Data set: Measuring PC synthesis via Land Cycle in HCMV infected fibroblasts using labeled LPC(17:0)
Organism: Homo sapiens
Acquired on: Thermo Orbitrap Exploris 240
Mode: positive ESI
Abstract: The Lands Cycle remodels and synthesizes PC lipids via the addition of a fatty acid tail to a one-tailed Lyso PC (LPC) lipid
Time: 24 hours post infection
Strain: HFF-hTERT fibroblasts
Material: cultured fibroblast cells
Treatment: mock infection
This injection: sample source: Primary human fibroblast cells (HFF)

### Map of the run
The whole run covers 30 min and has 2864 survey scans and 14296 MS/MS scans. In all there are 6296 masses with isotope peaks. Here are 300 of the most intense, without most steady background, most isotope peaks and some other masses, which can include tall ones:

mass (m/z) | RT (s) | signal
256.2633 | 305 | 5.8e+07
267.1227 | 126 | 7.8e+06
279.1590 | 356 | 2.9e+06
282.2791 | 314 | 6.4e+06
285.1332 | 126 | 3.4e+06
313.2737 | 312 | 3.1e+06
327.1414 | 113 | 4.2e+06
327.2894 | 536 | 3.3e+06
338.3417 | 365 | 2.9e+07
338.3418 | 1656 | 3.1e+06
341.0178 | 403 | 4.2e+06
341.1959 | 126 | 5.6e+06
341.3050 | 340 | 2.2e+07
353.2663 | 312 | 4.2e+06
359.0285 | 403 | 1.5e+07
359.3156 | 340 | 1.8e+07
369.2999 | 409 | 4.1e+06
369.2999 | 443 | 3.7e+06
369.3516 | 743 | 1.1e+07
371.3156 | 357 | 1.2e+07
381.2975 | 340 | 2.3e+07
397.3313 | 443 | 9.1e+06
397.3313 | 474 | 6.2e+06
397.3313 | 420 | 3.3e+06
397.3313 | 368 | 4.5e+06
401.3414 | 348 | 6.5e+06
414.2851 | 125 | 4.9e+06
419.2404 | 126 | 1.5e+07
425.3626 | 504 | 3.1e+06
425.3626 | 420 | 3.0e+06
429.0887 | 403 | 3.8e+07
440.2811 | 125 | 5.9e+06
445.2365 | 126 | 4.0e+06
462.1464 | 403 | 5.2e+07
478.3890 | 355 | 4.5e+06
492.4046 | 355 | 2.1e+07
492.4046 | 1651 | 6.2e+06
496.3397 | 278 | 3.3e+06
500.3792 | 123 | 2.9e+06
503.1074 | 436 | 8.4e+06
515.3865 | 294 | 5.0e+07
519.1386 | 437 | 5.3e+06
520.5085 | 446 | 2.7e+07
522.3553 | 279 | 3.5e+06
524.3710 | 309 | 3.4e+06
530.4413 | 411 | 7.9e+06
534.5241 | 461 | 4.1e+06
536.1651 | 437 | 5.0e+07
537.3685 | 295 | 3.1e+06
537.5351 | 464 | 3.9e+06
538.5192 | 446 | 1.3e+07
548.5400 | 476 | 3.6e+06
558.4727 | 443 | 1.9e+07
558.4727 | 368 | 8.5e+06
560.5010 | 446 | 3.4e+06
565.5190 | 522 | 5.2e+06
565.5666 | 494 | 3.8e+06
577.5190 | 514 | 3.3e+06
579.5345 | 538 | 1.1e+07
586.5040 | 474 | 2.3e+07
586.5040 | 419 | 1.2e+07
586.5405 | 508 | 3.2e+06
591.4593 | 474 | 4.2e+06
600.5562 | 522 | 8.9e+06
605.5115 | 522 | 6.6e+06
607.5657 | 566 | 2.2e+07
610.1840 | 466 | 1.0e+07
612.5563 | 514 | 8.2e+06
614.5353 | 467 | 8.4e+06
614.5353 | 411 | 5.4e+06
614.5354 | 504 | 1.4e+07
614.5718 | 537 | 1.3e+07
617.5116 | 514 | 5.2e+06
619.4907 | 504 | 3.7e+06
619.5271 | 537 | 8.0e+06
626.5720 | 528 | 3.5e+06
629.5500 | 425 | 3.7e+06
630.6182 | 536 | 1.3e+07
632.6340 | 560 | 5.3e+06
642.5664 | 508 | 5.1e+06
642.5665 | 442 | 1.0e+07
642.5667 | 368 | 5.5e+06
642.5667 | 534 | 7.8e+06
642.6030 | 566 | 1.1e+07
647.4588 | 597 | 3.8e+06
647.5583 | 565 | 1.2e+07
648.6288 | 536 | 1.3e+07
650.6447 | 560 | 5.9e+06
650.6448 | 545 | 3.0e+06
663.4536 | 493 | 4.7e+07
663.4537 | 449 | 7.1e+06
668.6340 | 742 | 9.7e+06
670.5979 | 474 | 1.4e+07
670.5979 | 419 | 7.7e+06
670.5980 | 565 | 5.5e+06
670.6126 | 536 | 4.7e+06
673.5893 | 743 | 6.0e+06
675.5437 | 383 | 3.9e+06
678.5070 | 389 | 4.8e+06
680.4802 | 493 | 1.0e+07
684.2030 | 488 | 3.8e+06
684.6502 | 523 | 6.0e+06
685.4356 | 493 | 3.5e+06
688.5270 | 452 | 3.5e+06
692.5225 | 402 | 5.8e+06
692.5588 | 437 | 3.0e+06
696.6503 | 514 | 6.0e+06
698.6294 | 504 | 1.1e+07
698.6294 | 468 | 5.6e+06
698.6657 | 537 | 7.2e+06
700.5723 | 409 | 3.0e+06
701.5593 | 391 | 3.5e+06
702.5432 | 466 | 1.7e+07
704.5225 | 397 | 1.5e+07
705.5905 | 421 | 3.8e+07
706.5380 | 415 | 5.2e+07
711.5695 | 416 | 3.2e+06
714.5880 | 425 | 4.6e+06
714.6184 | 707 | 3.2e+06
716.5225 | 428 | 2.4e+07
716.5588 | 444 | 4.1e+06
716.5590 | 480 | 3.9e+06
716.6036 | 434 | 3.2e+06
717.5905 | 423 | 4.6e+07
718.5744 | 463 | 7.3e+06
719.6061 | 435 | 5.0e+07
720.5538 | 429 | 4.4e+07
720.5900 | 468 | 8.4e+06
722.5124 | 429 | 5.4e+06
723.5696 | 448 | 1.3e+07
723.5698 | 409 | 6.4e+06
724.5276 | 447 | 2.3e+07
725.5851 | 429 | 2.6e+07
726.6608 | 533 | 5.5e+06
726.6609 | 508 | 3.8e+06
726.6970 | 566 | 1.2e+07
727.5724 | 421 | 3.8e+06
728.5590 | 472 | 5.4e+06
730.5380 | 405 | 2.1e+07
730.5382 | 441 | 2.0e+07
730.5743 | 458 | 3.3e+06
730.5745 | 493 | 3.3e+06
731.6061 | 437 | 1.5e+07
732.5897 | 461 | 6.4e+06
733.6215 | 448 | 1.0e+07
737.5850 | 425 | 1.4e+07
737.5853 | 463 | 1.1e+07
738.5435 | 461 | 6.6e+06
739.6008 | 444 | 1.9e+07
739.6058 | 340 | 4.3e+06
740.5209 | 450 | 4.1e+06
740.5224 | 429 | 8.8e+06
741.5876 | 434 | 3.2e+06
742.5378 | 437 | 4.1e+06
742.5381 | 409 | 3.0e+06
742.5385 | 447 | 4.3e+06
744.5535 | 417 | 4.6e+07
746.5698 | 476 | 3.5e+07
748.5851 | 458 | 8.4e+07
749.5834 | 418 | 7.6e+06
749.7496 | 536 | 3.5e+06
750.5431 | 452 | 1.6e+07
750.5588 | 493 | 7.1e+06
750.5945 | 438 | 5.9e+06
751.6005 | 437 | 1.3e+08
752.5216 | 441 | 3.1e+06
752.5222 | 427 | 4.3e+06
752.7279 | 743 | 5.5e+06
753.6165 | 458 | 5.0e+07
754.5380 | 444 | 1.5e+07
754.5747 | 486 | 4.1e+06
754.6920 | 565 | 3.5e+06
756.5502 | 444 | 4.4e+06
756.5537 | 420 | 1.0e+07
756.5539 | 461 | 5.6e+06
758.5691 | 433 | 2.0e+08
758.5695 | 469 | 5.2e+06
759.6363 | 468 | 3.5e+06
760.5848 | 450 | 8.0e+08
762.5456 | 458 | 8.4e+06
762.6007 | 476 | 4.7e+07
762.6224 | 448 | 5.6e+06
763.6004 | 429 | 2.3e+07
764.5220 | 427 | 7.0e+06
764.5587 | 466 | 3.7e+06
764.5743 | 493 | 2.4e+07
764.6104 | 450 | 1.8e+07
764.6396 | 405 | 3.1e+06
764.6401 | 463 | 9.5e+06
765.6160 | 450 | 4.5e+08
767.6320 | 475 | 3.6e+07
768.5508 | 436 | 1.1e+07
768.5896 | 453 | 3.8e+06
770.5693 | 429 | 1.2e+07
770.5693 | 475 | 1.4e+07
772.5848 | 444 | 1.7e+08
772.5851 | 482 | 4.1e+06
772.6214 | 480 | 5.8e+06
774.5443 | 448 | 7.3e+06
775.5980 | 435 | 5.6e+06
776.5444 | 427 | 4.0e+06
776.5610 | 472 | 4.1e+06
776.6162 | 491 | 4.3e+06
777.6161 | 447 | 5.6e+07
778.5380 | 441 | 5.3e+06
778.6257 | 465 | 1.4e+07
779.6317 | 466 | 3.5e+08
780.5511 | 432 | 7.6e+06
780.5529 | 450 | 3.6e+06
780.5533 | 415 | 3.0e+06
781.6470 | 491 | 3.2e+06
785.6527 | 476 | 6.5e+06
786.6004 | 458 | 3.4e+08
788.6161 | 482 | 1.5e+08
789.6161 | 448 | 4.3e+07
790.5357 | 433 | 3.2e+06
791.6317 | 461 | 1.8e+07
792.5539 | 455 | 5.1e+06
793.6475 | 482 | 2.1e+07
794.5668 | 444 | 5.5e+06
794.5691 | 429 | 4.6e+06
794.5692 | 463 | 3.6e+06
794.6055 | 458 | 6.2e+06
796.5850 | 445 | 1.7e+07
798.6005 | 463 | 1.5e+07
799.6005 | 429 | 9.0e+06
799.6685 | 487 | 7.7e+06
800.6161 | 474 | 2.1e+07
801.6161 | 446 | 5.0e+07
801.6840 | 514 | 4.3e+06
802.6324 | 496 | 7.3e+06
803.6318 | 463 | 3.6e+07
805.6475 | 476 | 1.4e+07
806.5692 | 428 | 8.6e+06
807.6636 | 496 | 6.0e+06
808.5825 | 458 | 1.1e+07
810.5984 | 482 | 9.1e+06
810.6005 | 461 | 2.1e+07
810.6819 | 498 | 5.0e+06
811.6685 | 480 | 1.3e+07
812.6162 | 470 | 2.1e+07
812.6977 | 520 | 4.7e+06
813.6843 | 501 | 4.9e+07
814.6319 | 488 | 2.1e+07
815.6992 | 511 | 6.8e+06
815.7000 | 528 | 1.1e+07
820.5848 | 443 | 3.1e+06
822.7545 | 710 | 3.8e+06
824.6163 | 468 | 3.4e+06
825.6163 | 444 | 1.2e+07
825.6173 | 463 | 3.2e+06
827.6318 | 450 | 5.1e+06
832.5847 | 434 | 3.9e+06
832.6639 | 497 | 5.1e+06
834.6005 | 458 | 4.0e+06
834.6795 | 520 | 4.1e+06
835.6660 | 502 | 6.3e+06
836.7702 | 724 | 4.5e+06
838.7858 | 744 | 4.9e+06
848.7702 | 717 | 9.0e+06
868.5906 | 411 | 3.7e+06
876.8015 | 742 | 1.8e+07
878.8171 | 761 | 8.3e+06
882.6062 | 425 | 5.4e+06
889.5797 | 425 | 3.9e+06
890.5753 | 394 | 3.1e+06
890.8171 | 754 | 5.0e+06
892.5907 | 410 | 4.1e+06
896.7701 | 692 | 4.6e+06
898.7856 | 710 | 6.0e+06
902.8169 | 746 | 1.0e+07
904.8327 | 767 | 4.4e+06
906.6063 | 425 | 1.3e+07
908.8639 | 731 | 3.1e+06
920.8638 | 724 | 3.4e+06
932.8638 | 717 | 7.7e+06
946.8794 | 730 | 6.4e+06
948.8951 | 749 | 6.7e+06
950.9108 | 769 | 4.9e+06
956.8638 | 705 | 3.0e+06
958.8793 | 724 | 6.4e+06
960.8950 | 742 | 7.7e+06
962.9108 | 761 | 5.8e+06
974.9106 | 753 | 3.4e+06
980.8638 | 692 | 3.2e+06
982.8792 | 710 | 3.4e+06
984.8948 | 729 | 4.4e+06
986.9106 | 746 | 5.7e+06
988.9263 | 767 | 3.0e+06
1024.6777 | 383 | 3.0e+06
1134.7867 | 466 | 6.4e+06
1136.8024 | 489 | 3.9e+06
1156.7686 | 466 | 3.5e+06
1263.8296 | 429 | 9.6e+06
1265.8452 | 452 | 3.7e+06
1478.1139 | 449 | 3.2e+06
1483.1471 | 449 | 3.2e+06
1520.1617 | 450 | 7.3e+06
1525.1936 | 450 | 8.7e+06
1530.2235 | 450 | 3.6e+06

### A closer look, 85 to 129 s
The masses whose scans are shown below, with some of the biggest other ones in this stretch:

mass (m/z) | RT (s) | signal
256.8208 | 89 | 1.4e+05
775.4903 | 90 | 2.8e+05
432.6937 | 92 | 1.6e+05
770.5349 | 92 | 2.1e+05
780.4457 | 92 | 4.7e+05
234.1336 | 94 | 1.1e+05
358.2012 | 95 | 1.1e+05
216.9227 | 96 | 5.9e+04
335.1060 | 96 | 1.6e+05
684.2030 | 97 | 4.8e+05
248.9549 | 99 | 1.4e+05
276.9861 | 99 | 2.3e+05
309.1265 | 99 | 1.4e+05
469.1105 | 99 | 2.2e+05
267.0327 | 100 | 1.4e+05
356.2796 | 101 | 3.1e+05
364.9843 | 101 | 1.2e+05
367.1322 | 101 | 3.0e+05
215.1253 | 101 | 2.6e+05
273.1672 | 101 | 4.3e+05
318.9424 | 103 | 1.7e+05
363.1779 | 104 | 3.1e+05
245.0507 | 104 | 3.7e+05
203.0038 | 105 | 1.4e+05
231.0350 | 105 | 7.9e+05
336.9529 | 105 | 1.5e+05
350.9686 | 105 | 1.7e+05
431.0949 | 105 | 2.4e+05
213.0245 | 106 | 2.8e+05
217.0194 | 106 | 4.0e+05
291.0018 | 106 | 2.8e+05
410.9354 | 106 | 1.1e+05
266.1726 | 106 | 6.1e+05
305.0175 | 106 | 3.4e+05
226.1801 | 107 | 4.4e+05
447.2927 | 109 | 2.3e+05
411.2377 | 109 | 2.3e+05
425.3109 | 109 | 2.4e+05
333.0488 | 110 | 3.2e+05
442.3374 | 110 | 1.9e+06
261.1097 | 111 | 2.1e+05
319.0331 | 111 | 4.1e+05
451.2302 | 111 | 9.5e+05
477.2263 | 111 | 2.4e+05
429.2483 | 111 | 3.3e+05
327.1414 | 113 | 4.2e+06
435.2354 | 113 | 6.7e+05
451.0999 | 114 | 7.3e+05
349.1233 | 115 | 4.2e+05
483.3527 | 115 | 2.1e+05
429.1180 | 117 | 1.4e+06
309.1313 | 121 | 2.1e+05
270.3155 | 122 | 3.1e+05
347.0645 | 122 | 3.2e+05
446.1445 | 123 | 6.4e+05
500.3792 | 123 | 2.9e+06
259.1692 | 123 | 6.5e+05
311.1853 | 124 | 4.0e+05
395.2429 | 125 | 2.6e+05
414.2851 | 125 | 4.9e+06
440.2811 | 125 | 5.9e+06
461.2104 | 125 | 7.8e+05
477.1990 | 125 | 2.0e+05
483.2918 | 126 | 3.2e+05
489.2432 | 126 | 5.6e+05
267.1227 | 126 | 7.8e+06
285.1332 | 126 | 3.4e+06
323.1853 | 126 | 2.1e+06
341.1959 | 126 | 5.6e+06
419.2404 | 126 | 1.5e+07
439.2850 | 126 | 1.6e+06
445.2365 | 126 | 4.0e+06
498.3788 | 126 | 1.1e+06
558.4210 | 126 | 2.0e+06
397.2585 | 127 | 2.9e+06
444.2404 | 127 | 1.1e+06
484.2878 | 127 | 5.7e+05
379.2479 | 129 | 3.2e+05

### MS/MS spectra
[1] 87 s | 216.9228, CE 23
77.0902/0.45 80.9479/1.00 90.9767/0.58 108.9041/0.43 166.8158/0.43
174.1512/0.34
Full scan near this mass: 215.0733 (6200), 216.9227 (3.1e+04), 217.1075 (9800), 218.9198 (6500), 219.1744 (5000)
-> Likely inorganic or metal-containing ion.

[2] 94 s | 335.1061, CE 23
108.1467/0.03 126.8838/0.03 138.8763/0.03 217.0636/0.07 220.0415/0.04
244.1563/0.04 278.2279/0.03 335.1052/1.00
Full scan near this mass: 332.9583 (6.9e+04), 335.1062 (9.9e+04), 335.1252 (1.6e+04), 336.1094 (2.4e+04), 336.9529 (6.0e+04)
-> Ion formula C16H19N2O4S+; adduct and structure open. A better scan would help confirm this.

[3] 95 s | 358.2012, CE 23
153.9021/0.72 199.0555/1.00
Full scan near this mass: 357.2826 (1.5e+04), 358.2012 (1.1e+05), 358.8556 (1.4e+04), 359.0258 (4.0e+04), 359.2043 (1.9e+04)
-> Ion formula probably C21H28NO4+. A better scan would help confirm this.

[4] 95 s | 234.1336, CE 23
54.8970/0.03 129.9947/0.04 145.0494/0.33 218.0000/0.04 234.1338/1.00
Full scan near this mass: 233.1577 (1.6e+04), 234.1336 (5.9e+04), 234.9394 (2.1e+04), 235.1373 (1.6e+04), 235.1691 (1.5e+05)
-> Ion formula probably C10H20NO5+.
Peak assignments: 145.0494 C6H9O4+ loss of C4H11NO; 234.1338 C10H20NO5+ precursor

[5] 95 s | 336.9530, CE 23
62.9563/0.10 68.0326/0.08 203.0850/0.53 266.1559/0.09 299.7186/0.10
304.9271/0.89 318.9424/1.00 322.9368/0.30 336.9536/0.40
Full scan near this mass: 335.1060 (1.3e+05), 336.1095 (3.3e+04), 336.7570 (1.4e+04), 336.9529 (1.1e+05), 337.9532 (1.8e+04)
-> Likely inorganic or metal-containing ion.

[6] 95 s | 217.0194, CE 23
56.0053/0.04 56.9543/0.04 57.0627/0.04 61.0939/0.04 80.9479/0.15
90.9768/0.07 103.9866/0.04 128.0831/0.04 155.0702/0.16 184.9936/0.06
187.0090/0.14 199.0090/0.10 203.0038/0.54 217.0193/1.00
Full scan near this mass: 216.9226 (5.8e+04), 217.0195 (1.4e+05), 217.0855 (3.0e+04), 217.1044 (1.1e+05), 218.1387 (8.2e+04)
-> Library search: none. Formula candidates: C8H10ClN2OS+, score 0.35; C7H10N2O2PS+, score 0.15. The spectrum may be mixed.

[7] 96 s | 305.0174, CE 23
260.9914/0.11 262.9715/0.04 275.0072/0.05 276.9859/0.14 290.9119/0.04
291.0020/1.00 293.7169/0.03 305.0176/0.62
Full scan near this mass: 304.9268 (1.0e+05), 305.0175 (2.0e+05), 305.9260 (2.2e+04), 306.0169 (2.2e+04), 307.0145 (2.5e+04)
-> Likely metal adduct ion.

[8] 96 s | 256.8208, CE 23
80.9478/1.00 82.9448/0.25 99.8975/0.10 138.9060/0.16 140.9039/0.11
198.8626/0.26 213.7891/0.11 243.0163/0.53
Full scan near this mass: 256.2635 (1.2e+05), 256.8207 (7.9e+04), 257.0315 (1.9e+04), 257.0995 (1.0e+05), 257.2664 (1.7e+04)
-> Likely inorganic or metal-containing ion. The spectrum may be mixed.

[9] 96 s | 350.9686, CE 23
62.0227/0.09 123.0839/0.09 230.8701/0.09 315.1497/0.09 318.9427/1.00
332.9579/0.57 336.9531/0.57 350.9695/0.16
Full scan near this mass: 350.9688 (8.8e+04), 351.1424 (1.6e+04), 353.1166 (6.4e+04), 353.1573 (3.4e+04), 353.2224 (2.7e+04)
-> Likely inorganic or metal-containing ion.

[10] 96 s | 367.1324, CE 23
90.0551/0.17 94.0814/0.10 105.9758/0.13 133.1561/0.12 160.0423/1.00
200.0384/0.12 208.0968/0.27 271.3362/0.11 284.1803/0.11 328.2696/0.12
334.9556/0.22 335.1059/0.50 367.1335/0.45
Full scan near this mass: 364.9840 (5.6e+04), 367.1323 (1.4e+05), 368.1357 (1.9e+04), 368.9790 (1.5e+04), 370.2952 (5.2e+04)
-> Tentatively COC(=O)C(NC(=O)Cc1ccccc1)C1NC(C(=O)O)C(C)(C)S1 (C17H22N2O5S, [M+H]+). A better scan would help confirm this.
Ranked candidates for C17H22N2O5S [M+H]+: COC(=O)C(NC(=O)Cc1ccccc1)C1NC(C(=O)O)C(C)(C)S1: 0.70; not listed: 0.30
Peak assignments: 90.0551 C3H8NO2+; 160.0423 C6H10NO2S+; 200.0384 C8H10NO3S+ loss of C9H13NO2; 208.0968 C11H14NO3+ loss of C6H9NO2S; 335.1059 C16H19N2O4S+ loss of CH4O; 367.1335 C17H23N2O5S+ precursor

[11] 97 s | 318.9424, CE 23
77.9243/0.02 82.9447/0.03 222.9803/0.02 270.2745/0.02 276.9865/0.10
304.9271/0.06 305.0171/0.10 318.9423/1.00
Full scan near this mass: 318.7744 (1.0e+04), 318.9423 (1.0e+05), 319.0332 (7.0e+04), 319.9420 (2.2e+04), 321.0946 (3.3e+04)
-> Likely inorganic or metal-containing ion.

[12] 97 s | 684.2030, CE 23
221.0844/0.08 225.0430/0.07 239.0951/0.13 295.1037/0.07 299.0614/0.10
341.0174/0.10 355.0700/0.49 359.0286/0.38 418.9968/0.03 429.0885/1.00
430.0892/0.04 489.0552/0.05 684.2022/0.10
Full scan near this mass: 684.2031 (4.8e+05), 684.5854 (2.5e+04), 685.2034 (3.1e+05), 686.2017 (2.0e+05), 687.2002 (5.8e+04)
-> Likely siloxane background ion.

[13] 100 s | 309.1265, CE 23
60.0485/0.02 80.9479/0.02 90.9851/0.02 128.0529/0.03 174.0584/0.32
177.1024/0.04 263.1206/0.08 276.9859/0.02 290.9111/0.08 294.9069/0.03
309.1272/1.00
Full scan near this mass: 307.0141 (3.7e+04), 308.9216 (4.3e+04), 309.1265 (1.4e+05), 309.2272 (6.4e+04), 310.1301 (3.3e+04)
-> [M+H]+ of C15H20N2O3S, probably benzylpenilloic acid, CC1(C)SC(CNC(=O)Cc2ccccc2)NC1C(=O)O.
Ranked candidates for C15H20N2O3S [M+H]+: benzylpenilloic acid, CC1(C)SC(CNC(=O)Cc2ccccc2)NC1C(=O)O: 0.73; not listed: 0.27
Peak assignments: 90.9851 C2H3O2S+; 128.0529 C6H10NS+ loss of C9H11NO3; 174.0584 C7H12NO2S+ loss of C8H9NO; 177.1024 C10H13N2O+ loss of C5H8O2S; 263.1206 C14H19N2OS+ loss of CH2O2; 309.1272 C15H21N2O3S+ precursor

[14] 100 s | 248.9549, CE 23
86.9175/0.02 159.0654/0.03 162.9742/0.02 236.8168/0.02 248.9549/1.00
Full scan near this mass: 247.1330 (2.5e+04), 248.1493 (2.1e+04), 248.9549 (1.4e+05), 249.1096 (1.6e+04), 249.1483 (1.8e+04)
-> Likely inorganic or metal-containing ion.

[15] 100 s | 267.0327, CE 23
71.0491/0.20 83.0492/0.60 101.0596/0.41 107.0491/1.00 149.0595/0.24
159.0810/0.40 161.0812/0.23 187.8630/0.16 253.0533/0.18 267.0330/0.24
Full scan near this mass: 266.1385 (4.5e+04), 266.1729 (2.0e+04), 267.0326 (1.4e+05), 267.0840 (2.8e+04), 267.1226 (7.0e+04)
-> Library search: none. No formula scored well.

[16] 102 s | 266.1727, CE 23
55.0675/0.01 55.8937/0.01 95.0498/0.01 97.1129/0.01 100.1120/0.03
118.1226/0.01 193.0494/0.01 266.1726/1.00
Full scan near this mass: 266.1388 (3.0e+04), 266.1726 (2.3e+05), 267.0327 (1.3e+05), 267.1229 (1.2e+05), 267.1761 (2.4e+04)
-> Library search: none. No formula scored well.

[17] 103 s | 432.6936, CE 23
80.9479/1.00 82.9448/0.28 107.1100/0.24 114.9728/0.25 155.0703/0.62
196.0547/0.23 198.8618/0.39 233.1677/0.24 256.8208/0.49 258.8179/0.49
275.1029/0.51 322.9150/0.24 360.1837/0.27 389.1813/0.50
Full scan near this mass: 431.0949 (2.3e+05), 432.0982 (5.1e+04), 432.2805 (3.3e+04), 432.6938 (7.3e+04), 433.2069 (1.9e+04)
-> Likely inorganic or metal-containing ion. A better scan would help confirm this. The spectrum may be mixed.

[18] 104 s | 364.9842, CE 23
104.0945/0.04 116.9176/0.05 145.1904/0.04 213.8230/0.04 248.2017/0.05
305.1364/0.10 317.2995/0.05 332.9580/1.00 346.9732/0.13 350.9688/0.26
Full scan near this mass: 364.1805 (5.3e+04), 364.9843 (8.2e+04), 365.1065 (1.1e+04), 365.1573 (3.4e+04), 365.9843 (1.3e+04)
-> Likely inorganic or metal-containing ion.

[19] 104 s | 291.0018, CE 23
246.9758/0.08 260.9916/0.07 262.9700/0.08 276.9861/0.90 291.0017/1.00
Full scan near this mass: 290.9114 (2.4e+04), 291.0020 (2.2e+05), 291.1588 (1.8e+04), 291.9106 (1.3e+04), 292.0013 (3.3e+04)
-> Likely inorganic or metal-containing ion.

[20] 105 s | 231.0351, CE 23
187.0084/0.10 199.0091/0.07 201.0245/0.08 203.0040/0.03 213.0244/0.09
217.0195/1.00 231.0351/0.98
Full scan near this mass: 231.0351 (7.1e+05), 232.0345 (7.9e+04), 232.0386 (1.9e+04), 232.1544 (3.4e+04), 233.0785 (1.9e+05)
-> Likely metal adduct ion.

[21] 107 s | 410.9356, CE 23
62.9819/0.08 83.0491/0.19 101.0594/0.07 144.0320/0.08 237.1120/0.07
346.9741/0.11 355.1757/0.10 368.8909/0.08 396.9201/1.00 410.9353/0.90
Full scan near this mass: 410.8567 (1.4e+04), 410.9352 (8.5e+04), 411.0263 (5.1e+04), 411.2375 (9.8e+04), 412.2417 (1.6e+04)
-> Likely inorganic or metal-containing ion. A better scan would help confirm this. The spectrum may be mixed.

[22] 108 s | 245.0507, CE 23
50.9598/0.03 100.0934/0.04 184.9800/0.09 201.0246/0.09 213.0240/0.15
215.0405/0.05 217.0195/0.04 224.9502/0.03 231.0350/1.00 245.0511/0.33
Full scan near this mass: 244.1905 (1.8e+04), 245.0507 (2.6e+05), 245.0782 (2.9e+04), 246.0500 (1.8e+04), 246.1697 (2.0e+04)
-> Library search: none. Formula candidates: C9H14N2O2PS+, score 0.28. Mass differences fit CH4O to 213.0240.

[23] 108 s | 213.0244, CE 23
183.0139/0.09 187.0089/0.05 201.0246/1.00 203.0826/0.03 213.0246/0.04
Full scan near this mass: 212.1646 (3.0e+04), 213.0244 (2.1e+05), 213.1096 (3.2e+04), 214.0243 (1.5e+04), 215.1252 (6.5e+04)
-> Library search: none. Formula candidates: C9H10ClN2S+, score 0.46; C6H13O4S2+, score 0.15.

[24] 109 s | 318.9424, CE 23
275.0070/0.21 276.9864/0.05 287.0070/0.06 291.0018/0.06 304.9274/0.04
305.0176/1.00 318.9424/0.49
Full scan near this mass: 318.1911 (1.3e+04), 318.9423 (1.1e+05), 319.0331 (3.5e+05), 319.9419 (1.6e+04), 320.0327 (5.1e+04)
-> Likely inorganic or metal-containing ion. A better scan would help confirm this. The spectrum may be mixed.

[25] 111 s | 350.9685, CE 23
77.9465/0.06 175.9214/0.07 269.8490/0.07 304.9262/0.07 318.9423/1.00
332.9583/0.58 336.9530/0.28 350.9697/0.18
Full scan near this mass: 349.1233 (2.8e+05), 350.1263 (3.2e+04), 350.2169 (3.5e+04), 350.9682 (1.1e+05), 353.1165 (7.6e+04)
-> Likely inorganic or metal-containing ion.

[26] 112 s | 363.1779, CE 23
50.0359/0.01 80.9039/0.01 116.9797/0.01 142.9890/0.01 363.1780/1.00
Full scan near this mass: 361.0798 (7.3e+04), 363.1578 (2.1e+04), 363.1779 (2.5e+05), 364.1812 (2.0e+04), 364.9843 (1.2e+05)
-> Ion formula probably C18H28NaO6+. Another ion of the same compound would help confirm this.

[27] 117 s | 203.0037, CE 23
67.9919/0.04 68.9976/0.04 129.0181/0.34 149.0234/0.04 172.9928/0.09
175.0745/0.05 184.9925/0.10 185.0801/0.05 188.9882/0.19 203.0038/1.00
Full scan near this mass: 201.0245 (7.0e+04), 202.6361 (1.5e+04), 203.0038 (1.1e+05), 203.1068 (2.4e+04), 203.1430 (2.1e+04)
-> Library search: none. No formula scored well. Mass differences fit H2O to 184.9925, CH2O to 172.9928.

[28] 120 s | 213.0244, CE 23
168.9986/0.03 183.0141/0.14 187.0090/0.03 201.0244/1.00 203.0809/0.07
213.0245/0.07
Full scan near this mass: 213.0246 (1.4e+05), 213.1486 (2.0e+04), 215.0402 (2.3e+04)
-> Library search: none. Formula candidates: C6H13O4S2+, score 0.42; C9H10ClN2S+, score 0.18. Mass differences fit CH2O to 183.0141.

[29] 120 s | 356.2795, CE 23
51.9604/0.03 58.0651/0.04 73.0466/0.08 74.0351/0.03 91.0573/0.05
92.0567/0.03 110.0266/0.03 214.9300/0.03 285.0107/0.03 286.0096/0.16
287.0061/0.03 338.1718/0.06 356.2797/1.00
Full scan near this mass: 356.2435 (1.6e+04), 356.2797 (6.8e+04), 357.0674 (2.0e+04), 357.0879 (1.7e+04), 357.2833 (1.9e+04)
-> Likely siloxane background ion.

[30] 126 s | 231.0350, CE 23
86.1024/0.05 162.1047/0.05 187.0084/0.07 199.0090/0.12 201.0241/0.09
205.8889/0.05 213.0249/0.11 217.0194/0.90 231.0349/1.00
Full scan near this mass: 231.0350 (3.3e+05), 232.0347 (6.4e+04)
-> Likely metal adduct ion.

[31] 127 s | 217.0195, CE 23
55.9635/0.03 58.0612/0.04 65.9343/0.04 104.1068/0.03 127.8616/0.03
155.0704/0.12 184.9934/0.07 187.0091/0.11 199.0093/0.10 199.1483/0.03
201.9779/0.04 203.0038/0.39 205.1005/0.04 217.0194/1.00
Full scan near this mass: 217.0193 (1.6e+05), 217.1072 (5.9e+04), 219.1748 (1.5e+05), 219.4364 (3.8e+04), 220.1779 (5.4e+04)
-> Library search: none. No formula scored well. Mass differences fit H2O to 199.0093, CH2O to 187.0091, CH4O to 184.9934.

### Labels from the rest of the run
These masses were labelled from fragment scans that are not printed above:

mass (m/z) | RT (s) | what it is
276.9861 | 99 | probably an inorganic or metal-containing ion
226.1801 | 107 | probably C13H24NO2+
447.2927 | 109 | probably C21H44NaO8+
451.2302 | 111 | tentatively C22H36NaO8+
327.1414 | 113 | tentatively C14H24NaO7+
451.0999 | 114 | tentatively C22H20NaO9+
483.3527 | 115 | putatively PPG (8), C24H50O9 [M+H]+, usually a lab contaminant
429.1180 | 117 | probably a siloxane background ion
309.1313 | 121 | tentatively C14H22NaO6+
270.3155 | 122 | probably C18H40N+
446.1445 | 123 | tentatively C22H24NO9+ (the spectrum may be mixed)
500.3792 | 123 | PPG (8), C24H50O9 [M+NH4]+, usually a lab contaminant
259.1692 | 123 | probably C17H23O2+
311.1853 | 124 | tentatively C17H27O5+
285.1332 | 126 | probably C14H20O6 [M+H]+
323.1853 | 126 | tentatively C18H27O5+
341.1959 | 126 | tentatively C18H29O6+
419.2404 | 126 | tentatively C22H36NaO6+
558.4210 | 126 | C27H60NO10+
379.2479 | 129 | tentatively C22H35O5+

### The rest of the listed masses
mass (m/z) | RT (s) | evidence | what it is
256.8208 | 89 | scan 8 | probably an inorganic or metal-containing ion
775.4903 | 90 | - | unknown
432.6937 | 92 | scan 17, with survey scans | probably an isotope peak of 430.6966
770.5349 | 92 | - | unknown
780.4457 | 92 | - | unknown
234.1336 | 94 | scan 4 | tentatively C10H20NO5+
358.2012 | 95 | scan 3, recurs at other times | tentatively C21H28NO4+ (perhaps background, or a peak's tail)
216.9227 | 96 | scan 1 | probably an inorganic or metal-containing ion
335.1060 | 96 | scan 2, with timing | C16H19N2O4S+, probably an in-source fragment of the molecule that gives 367.1322 (C17H22N2O5S)
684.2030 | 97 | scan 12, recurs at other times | probably a siloxane background ion (perhaps background, or a peak's tail)
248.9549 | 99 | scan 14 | probably an inorganic or metal-containing ion
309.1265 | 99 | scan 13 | likely benzylpenilloic acid, C15H20N2O3S [M+H]+
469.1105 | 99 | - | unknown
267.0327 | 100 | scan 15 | unknown
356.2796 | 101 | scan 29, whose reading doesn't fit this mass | unknown
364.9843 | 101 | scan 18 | probably an inorganic or metal-containing ion
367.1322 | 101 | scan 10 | tentatively COC(=O)C(NC(=O)Cc1ccccc1)C1NC(C(=O)O)C(C)(C)S1, C17H22N2O5S [M+H]+
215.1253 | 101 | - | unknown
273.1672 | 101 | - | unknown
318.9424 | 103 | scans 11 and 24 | probably an inorganic or metal-containing ion
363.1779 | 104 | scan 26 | tentatively C18H28NaO6+
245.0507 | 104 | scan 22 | unknown
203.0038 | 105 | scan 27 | unknown
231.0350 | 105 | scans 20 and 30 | probably a metal adduct ion
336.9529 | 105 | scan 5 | probably an inorganic or metal-containing ion
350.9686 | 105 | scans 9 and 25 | probably an inorganic or metal-containing ion
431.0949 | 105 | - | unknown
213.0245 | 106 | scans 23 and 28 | unknown
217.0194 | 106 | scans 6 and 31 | unknown
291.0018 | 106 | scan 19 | probably an inorganic or metal-containing ion
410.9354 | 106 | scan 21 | probably an inorganic or metal-containing ion
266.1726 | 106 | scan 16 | unknown
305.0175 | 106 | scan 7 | probably a metal adduct ion
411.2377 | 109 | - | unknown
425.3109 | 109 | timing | probably [M+H]+ of the molecule that gives 447.2927 (C21H44O8)
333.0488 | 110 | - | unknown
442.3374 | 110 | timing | probably [M+NH4]+ of the molecule that gives 447.2927 (C21H44O8)
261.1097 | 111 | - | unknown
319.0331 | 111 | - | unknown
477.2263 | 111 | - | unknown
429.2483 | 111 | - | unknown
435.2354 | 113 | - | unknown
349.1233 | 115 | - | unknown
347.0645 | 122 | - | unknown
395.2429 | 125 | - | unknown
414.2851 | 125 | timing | probably [M+NH4]+ of the molecule that gives 419.2404 (tentatively C22H36O6)
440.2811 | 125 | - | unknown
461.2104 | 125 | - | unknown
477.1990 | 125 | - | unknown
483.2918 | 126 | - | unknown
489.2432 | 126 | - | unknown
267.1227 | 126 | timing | probably [M+H-H2O]+ of the molecule that gives 285.1332 (C14H20O6)
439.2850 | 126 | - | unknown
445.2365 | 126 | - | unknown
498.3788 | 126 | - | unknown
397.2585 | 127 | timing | probably [M+H]+ of the molecule that gives 419.2404 (tentatively C22H36O6)
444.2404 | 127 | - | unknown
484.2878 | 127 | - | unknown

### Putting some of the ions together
- At 101 s, 2 masses probably come from one molecule, tentatively COC(=O)C(NC(=O)Cc1ccccc1)C1NC(C(=O)O)C(C)(C)S1 (C17H22N2O5S): 367.1322 [M+H]+ and 335.1060 fragment.
- At 109 s, 3 masses probably come from one molecule, C21H44O8: 447.2927 [M+Na]+, 425.3109 [M+H]+ and 442.3374 [M+NH4]+.
- At 126 s, 2 masses probably come from one molecule, C14H20O6: 285.1332 [M+H]+ and 267.1227 [M+H-H2O]+.
- At 126 s, 3 masses probably come from one molecule, C22H36O6: 419.2404 [M+Na]+, 397.2585 [M+H]+ and 414.2851 [M+NH4]+.